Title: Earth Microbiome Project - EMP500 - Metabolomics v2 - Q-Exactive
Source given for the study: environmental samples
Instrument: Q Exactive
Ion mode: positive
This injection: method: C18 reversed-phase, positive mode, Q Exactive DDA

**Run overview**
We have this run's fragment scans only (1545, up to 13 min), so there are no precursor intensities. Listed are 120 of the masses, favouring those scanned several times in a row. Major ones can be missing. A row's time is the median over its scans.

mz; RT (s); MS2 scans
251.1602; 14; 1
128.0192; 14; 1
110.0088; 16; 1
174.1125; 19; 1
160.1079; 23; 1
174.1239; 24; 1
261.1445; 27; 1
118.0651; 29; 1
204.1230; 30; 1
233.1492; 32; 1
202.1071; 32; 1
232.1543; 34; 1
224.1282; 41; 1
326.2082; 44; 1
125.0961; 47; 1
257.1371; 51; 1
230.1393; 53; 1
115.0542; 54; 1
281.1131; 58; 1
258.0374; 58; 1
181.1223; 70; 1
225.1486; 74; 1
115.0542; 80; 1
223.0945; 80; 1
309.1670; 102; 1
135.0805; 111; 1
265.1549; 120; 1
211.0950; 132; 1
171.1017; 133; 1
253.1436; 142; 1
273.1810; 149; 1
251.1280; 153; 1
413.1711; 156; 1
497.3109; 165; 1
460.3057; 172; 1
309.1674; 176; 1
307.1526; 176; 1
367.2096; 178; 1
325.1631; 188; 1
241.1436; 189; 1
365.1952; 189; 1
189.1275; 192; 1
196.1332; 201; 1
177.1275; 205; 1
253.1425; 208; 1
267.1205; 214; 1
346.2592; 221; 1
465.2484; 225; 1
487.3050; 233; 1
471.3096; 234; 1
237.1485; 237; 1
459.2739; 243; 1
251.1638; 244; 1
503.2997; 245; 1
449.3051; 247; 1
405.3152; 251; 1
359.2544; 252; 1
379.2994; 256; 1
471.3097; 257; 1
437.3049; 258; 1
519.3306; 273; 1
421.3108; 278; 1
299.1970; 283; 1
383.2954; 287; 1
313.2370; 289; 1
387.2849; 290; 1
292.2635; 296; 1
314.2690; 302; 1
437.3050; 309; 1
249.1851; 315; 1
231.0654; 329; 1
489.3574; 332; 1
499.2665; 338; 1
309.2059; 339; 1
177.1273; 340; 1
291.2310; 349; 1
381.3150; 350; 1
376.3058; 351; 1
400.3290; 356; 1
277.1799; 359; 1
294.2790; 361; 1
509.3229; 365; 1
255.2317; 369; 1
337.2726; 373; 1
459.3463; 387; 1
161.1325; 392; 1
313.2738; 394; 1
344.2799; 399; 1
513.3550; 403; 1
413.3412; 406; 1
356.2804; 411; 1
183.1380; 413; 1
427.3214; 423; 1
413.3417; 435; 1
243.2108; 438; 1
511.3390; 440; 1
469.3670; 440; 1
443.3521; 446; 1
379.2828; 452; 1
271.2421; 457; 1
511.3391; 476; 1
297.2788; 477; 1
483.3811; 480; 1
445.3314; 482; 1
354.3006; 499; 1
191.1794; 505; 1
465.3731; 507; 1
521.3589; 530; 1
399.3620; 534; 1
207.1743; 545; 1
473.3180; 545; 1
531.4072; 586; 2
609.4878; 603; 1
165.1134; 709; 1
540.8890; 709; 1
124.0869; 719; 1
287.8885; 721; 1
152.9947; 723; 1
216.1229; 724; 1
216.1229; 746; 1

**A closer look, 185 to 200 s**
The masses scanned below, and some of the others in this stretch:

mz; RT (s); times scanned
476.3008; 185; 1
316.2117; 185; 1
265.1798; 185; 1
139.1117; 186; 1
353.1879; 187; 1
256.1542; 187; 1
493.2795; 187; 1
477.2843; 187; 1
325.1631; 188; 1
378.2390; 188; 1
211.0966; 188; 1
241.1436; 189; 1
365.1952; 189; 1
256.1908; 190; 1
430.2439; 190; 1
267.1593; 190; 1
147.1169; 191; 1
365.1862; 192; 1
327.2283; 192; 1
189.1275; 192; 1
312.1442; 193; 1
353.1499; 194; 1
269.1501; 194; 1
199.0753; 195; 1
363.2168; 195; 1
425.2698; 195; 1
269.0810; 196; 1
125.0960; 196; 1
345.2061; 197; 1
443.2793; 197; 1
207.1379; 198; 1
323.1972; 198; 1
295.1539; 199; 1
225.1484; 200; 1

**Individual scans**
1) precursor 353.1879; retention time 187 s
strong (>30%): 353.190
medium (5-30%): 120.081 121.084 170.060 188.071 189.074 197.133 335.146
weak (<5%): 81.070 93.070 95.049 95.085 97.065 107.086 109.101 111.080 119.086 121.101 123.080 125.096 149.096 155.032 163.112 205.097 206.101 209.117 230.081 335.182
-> Fragments with one fitting formula: 163.112 C11H15O+, 149.096 C10H13O+, 125.096 C8H13O+, 123.080 C8H11O+, 120.081 C8H10N+, 119.086 C9H11+, 111.080 C7H11O+, 109.101 C8H13+, 107.086 C8H11+, 97.065 C6H9O+, 95.085 C7H11+, 95.049 C6H7O+, 93.070 C7H9+, 81.070 C6H9+.

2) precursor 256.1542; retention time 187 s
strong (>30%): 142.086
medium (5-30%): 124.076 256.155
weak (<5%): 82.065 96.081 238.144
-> Likely formula C13H21NO4 ([M+H]+, ion C13H22NO4+). Confidence 0.78.
Assigned peaks: 256.155 C13H22NO4+ (precursor) | 238.144 C13H20NO3+ | 142.086 C7H12NO2+ | 124.076 C7H10NO+

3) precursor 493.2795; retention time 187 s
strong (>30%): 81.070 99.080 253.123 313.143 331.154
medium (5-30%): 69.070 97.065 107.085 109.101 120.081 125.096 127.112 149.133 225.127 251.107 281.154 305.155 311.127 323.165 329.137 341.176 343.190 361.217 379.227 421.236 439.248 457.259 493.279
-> Neutral losses: 3 H2O to 439.248. Fragments with one fitting formula: 127.112 C8H15O+, 125.096 C8H13O+, 120.081 C8H10N+, 109.101 C8H13+, 107.085 C8H11+, 99.080 C6H11O+, 97.065 C6H9O+, 81.070 C6H9+, 69.070 C5H9+.

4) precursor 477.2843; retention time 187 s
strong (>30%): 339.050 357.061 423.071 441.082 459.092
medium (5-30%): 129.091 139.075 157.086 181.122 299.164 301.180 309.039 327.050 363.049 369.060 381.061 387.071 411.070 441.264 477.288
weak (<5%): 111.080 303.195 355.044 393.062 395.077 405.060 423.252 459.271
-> Tentative composition C27H41O7+. This spectrum alone may not be enough to confirm it. Some main peaks are unassigned, so the spectrum may be mixed.

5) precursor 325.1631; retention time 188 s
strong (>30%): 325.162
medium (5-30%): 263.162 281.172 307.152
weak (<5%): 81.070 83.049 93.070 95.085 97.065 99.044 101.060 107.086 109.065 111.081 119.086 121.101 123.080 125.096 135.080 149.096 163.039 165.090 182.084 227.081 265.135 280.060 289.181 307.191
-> Tentative composition C15H26NaO6+. Another ion of the same compound would help confirm this. Confidence 0.61.
Assigned peaks: 325.162 C15H26NaO6+ (precursor) | 307.152 C15H24NaO5+ | 281.172 C14H26NaO4+ | 263.162 C14H24NaO3+ | 165.090 C10H13O2+ | 163.039 C9H7O3+ | 149.096 C10H13O+ | 135.080 C9H11O+ | 125.096 C8H13O+ | 123.080 C8H11O+ | 119.086 C9H11+ | 111.081 C7H11O+ | 109.065 C7H9O+ | 107.086 C8H11+ | 101.060 C5H9O2+ | 99.044 C5H7O2+ | 97.065 C6H9O+ | 95.085 C7H11+ | 93.070 C7H9+ | 83.049 C5H7O+ | 81.070 C6H9+

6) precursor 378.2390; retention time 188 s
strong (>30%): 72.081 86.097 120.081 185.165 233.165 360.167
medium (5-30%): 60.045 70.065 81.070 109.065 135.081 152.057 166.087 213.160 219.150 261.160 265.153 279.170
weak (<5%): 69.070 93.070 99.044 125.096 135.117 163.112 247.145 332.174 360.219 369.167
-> Likely formula C20H31N3O4 ([M+H]+, ion C20H32N3O4+). Confidence 0.94. Class: Polypeptides.
Chance of each structure for C20H31N3O4 [M+H]+: Val-Leu-Phe, CC(C)CC(NC(=O)C(N)C(C)C)C(=O)NC(Cc1ccccc1)C(=O)O (19%) | Val-Ile-Phe, CCC(C)C(NC(=O)C(N)C(C)C)C(=O)NC(Cc1ccccc1)C(=O)O (8%) | not listed (73%)
Assigned peaks: 279.170 C15H23N2O3+ | 261.160 C15H21N2O2+ | 233.165 C14H21N2O+ | 219.150 C13H19N2O+ | 213.160 C11H21N2O2+ | 185.165 C10H21N2O+ | 166.087 C9H12NO2+ | 135.081 C9H11O+ | 125.096 C8H13O+ | 120.081 C8H10N+ | 109.065 C7H9O+ | 99.044 C5H7O2+ | 93.070 C7H9+ | 86.097 C5H12N+ | 81.070 C6H9+ | 72.081 C4H10N+ | 70.065 C4H8N+ | 69.070 C5H9+ | 60.045 C2H6NO+

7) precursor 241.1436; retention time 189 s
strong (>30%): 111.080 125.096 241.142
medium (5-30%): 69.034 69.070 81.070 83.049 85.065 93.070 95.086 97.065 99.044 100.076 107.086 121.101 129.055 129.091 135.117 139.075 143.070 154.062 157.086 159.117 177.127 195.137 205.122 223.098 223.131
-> Likely formula C13H20O4 ([M+H]+, ion C13H21O4+). Confidence 0.82.
Assigned peaks: 241.142 C13H21O4+ (precursor) | 205.122 C13H17O2+ | 195.137 C12H19O2+ | 177.127 C12H17O+ | 157.086 C8H13O3+ | 154.062 C8H10O3+• | 143.070 C7H11O3+ | 139.075 C8H11O2+ | 129.091 C7H13O2+ | 129.055 C6H9O3+ | 125.096 C8H13O+ | 111.080 C7H11O+ | 107.086 C8H11+ | 99.044 C5H7O2+ | 97.065 C6H9O+ | 95.086 C7H11+ | 93.070 C7H9+ | 85.065 C5H9O+ | 83.049 C5H7O+ | 81.070 C6H9+ | 69.070 C5H9+ | 69.034 C4H5O+

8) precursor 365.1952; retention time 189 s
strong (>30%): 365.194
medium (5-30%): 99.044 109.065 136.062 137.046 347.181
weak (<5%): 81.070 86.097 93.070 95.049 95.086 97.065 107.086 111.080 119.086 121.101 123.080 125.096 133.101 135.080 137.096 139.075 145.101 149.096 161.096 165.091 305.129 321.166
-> Fragments with one fitting formula: 165.091 C10H13O2+, 149.096 C10H13O+, 139.075 C8H11O2+, 137.096 C9H13O+, 137.046 C5H5N4O+, 136.062 C5H6N5+, 135.080 C9H11O+, 125.096 C8H13O+, 123.080 C8H11O+, 119.086 C9H11+, 111.080 C7H11O+, 109.065 C7H9O+, 107.086 C8H11+, 99.044 C5H7O2+, 97.065 C6H9O+, 95.086 C7H11+, 95.049 C6H7O+, 93.070 C7H9+, 86.097 C5H12N+, 81.070 C6H9+.

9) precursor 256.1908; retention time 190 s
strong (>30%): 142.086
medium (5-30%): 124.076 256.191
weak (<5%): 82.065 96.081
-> Composition C14H26NO3+; not identified further. Confidence 0.98.
Assigned peaks: 256.191 C14H26NO3+ (precursor) | 142.086 C7H12NO2+ | 124.076 C7H10NO+

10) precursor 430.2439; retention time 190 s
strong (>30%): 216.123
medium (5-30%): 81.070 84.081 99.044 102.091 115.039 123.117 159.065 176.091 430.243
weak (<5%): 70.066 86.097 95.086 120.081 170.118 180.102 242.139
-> [M+H]+ of C21H35NO8, probably COC(=O)CCC(=O)OCCN1C(C)(C)CC(OC(=O)CCC(=O)OC)CC1(C)C. Confidence 0.76. Class: Carboxylic acids and derivatives.
Chance of each structure for C21H35NO8 [M+H]+: COC(=O)CCC(=O)OCCN1C(C)(C)CC(OC(=O)CCC(=O)OC)CC1(C)C (76%) | not listed (24%)
Assigned peaks: 430.243 C21H36NO8+ (precursor) | 216.123 C10H18NO4+ | 176.091 C7H14NO4+ | 159.065 C7H11O4+ (*CCOC(=O)CCC(=O)OC) | 115.039 C5H7O3+ (*C(=O)CCC(=O)OC) | 102.091 C5H12NO+ | 99.044 C5H7O2+ | 84.081 C5H10N+ tetrahydropyridinium (piperidine type) | 81.070 C6H9+

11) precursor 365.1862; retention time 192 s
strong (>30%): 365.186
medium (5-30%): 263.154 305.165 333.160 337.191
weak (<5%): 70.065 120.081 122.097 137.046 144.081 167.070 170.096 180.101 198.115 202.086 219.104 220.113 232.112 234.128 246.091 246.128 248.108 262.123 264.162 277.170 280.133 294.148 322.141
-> Tentative composition C22H25N2O3+. Confidence 0.82.
Chance of each structure: CC=C1C[N+]2(C)CCC34C(=Nc5ccccc53)C2CC1C4(C=O)C(=O)OC as [M]+ (in silico) (17%) | CC=CC12CCN3CCC4(C(=Nc5ccccc54)C3C1)C2(C=O)C(=O)OC as [M+H]+ (4%) | not listed (79%)
Assigned peaks: 365.186 C22H25N2O3+ (precursor) | 337.191 C21H25N2O2+ | 333.160 C21H21N2O2+ | 305.165 C20H21N2O+ | 294.148 C19H20NO2+ | 280.133 C18H18NO2+ | 277.170 C19H21N2+ | 263.154 C18H19N2+ | 262.123 C18H16NO+ | 248.108 C17H14NO+ | 246.128 C18H16N+ | 246.091 C17H12NO+ | 234.128 C17H16N+ | 232.112 C17H14N+ | 220.113 C16H14N+ | 180.101 C10H14NO2+ | 170.096 C12H12N+ | 167.070 C9H11O3+ | 144.081 C10H10N+ | 122.097 C8H12N+ | 120.081 C8H10N+ | 70.065 C4H8N+

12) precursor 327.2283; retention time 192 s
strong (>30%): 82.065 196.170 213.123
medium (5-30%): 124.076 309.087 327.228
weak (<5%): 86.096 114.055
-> Formula candidates: C17H31N2O4+, score 0.73. Under C17H31N2O4+: assigned product ions: 213.123 C10H17N2O3+, 196.170 C12H22NO+, 124.076 C7H10NO+, 82.065 C5H8N+.

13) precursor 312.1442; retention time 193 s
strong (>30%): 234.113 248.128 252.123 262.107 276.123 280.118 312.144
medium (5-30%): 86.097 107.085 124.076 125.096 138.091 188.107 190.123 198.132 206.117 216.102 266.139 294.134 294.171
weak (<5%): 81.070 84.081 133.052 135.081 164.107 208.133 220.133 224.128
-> Likely formula C15H21NO6 ([M+H]+, ion C15H22NO6+). Confidence 0.84.
Chance of each structure for C15H21NO6 [M+H]+: Domoic acid, CC(=CC=CC(C)C(=O)O)C1CNC(C(=O)O)C1CC(=O)O (17%) | COC(=O)CCC(O)=C1C(=O)CC(C)(C)CC1=NCC(=O)O (10%) | not listed (73%)
Assigned peaks: 312.144 C15H22NO6+ (precursor) | 294.134 C15H20NO5+ | 280.118 C14H18NO5+ | 276.123 C15H18NO4+ | 266.139 C14H20NO4+ | 262.107 C14H16NO4+ | 252.123 C13H18NO4+ | 248.128 C14H18NO3+ | 234.113 C13H16NO3+ | 224.128 C12H18NO3+ | 220.133 C13H18NO2+ | 216.102 C13H14NO2+ | 208.133 C12H18NO2+ | 206.117 C12H16NO2+ | 190.123 C12H16NO+ | 188.107 C12H14NO+ | 164.107 C10H14NO+ | 138.091 C8H12NO+ | 135.081 C9H11O+ | 125.096 C8H13O+ | 124.076 C7H10NO+ | 107.085 C8H11+ | 86.097 C5H12N+ | 84.081 C5H10N+ | 81.070 C6H9+

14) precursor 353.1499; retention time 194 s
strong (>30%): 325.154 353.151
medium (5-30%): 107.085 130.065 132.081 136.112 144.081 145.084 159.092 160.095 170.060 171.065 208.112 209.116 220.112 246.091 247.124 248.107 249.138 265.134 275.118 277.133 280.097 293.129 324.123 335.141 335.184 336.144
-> Tentative composition C20H21N2O4+. Confidence 0.70.
Assigned peaks: 353.151 C20H21N2O4+ (precursor) | 325.154 C19H21N2O3+ | 324.123 C19H18NO4+ | 293.129 C18H17N2O2+ | 280.097 C17H14NO3+ | 277.133 C18H17N2O+ | 275.118 C18H15N2O+ | 265.134 C17H17N2O+ | 249.138 C17H17N2+ | 248.107 C17H14NO+ | 246.091 C17H12NO+ | 220.112 C16H14N+ | 208.112 C15H14N+ | 171.065 C8H11O4+ | 170.060 C11H8NO+ | 159.092 C10H11N2+ | 144.081 C10H10N+ | 136.112 C9H14N+ | 132.081 C9H10N+ | 130.065 C9H8N+ | 107.085 C8H11+

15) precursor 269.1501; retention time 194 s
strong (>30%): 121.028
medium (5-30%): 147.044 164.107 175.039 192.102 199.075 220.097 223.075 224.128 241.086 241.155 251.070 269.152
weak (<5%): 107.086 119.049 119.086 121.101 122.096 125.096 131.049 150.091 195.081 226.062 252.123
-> Reads as calcium adduct ion (CaC7H25N4O4+). Confidence 0.50.

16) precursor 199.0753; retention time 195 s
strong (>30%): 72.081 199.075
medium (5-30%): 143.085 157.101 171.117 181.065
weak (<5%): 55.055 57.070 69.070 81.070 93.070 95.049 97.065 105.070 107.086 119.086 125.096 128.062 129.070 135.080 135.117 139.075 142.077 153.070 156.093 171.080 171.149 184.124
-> Composition C13H11O2+; not identified further.

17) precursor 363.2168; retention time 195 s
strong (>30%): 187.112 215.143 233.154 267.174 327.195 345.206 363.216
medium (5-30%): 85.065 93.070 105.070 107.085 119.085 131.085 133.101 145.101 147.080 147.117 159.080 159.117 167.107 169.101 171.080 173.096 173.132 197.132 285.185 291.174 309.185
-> Composition C21H31O5+; not identified further. Confidence 1.00.
Assigned peaks: 363.216 C21H31O5+ (precursor) | 345.206 C21H29O4+ | 327.195 C21H27O3+ | 309.185 C21H25O2+ | 291.174 C21H23O+ | 285.185 C19H25O2+ | 267.174 C19H23O+ | 233.154 C15H21O2+ | 215.143 C15H19O+ | 197.132 C15H17+ | 187.112 C13H15O+ | 173.096 C12H13O+ | 171.080 C12H11O+ | 169.101 C13H13+ | 167.107 C10H15O2+ | 159.080 C11H11O+ | 147.080 C10H11O+ | 119.085 C9H11+ | 107.085 C8H11+ | 105.070 C8H9+ | 93.070 C7H9+ | 85.065 C5H9O+

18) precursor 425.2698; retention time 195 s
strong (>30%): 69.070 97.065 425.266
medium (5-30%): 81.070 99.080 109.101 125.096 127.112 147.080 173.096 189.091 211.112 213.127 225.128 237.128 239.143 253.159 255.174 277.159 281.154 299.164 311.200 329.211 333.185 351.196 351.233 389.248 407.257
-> Tentative composition C27H37O4+. Another ion of the same compound would help confirm this. Confidence 0.61.
Assigned peaks: 425.266 C27H37O4+ (precursor) | 407.257 C27H35O3+ | 389.248 C27H33O2+ | 351.196 C23H27O3+ | 329.211 C21H29O3+ | 311.200 C21H27O2+ | 299.164 C19H23O3+ | 281.154 C19H21O2+ | 277.159 C20H21O+ | 255.174 C18H23O+ | 253.159 C18H21O+ | 239.143 C17H19O+ | 237.128 C17H17O+ | 225.128 C16H17O+ | 213.127 C15H17O+ | 211.112 C15H15O+ | 189.091 C12H13O2+ | 173.096 C12H13O+ | 147.080 C10H11O+ | 127.112 C8H15O+ | 125.096 C8H13O+ | 109.101 C8H13+ | 99.080 C6H11O+ | 97.065 C6H9O+ | 81.070 C6H9+ | 69.070 C5H9+

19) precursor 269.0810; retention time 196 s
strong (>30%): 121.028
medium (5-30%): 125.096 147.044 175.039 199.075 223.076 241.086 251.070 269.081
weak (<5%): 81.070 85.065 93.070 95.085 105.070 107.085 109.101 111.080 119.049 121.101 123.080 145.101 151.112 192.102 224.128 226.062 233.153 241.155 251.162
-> Likely formula C16H12O4 ([M+H]+, ion C16H13O4+). Confidence 0.82.
Assigned peaks: 269.081 C16H13O4+ (precursor) | 251.070 C16H11O3+ | 241.086 C15H13O3+ | 223.076 C15H11O2+ | 199.075 C13H11O2+ | 175.039 C10H7O3+ | 147.044 C9H7O2+ | 121.028 C7H5O2+ | 119.049 C8H7O+

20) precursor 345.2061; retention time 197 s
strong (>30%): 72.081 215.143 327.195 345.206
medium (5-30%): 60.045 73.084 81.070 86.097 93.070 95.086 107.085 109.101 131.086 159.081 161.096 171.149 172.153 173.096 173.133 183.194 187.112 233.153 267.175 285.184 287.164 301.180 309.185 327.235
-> Neutral losses: H2O to 327.195, 2 H2O to 309.185, C2H4O2 to 285.184. Fragments with one fitting formula: 109.101 C8H13+, 107.085 C8H11+, 95.086 C7H11+, 93.070 C7H9+, 86.097 C5H12N+, 81.070 C6H9+, 72.081 C4H10N+, 60.045 C2H6NO+.

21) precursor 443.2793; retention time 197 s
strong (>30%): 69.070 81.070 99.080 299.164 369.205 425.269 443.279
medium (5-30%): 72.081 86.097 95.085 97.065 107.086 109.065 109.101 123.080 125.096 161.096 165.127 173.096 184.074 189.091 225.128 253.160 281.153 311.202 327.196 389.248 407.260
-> Neutral losses: H2O to 425.269, 3 H2O to 389.248. Fragments with one fitting formula: 165.127 C11H17O+, 125.096 C8H13O+, 123.080 C8H11O+, 109.101 C8H13+, 109.065 C7H9O+, 107.086 C8H11+, 99.080 C6H11O+, 97.065 C6H9O+, 95.085 C7H11+, 86.097 C5H12N+, 81.070 C6H9+, 72.081 C4H10N+, 69.070 C5H9+.

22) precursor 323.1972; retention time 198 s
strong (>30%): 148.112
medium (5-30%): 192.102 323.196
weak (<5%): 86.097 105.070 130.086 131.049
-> Likely formula C17H26N2O4 ([M+H]+, ion C17H27N2O4+). This scan alone may not settle the call. Confidence 0.78.
Assigned peaks: 323.196 C17H27N2O4+ (precursor) | 192.102 C11H14NO2+ | 148.112 C10H14N+

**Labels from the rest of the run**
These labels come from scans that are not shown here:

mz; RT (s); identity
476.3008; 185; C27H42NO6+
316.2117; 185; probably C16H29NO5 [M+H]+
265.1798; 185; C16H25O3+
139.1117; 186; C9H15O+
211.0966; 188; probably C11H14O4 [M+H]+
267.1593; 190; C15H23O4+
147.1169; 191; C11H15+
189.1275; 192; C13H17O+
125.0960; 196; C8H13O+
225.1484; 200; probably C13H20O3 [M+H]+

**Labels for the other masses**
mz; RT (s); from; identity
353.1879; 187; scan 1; unknown
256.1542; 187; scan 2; probably C13H21NO4 [M+H]+
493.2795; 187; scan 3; unknown
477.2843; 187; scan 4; tentatively C27H41O7+ (the spectrum may be mixed)
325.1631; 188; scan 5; tentatively C15H26NaO6+
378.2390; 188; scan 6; probably C20H31N3O4 [M+H]+
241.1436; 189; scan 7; probably C13H20O4 [M+H]+
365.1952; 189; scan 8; unknown
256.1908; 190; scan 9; C14H26NO3+
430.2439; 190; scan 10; likely COC(=O)CCC(=O)OCCN1C(C)(C)CC(OC(=O)CCC(=O)OC)CC1(C)C, C21H35NO8 [M+H]+, usually a lab contaminant
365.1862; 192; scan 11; tentatively C22H25N2O3+
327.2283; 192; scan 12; unknown
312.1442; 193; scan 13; probably C15H21NO6 [M+H]+
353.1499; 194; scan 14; tentatively C20H21N2O4+
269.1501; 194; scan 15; probably a calcium adduct ion
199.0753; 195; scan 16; probably C13H11O2+
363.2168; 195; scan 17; C21H31O5+
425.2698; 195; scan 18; tentatively C27H37O4+
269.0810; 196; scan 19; probably C16H12O4 [M+H]+
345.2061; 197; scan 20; unknown
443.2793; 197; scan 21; unknown
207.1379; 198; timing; probably [M+H-H2O]+ of the molecule that gives 225.1484 (C13H20O3)
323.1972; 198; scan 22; probably C17H26N2O4 [M+H]+
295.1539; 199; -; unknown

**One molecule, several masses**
- At 200 s, 2 masses probably come from one molecule, C13H20O3: 225.1484 [M+H]+ and 207.1379 [M+H-H2O]+.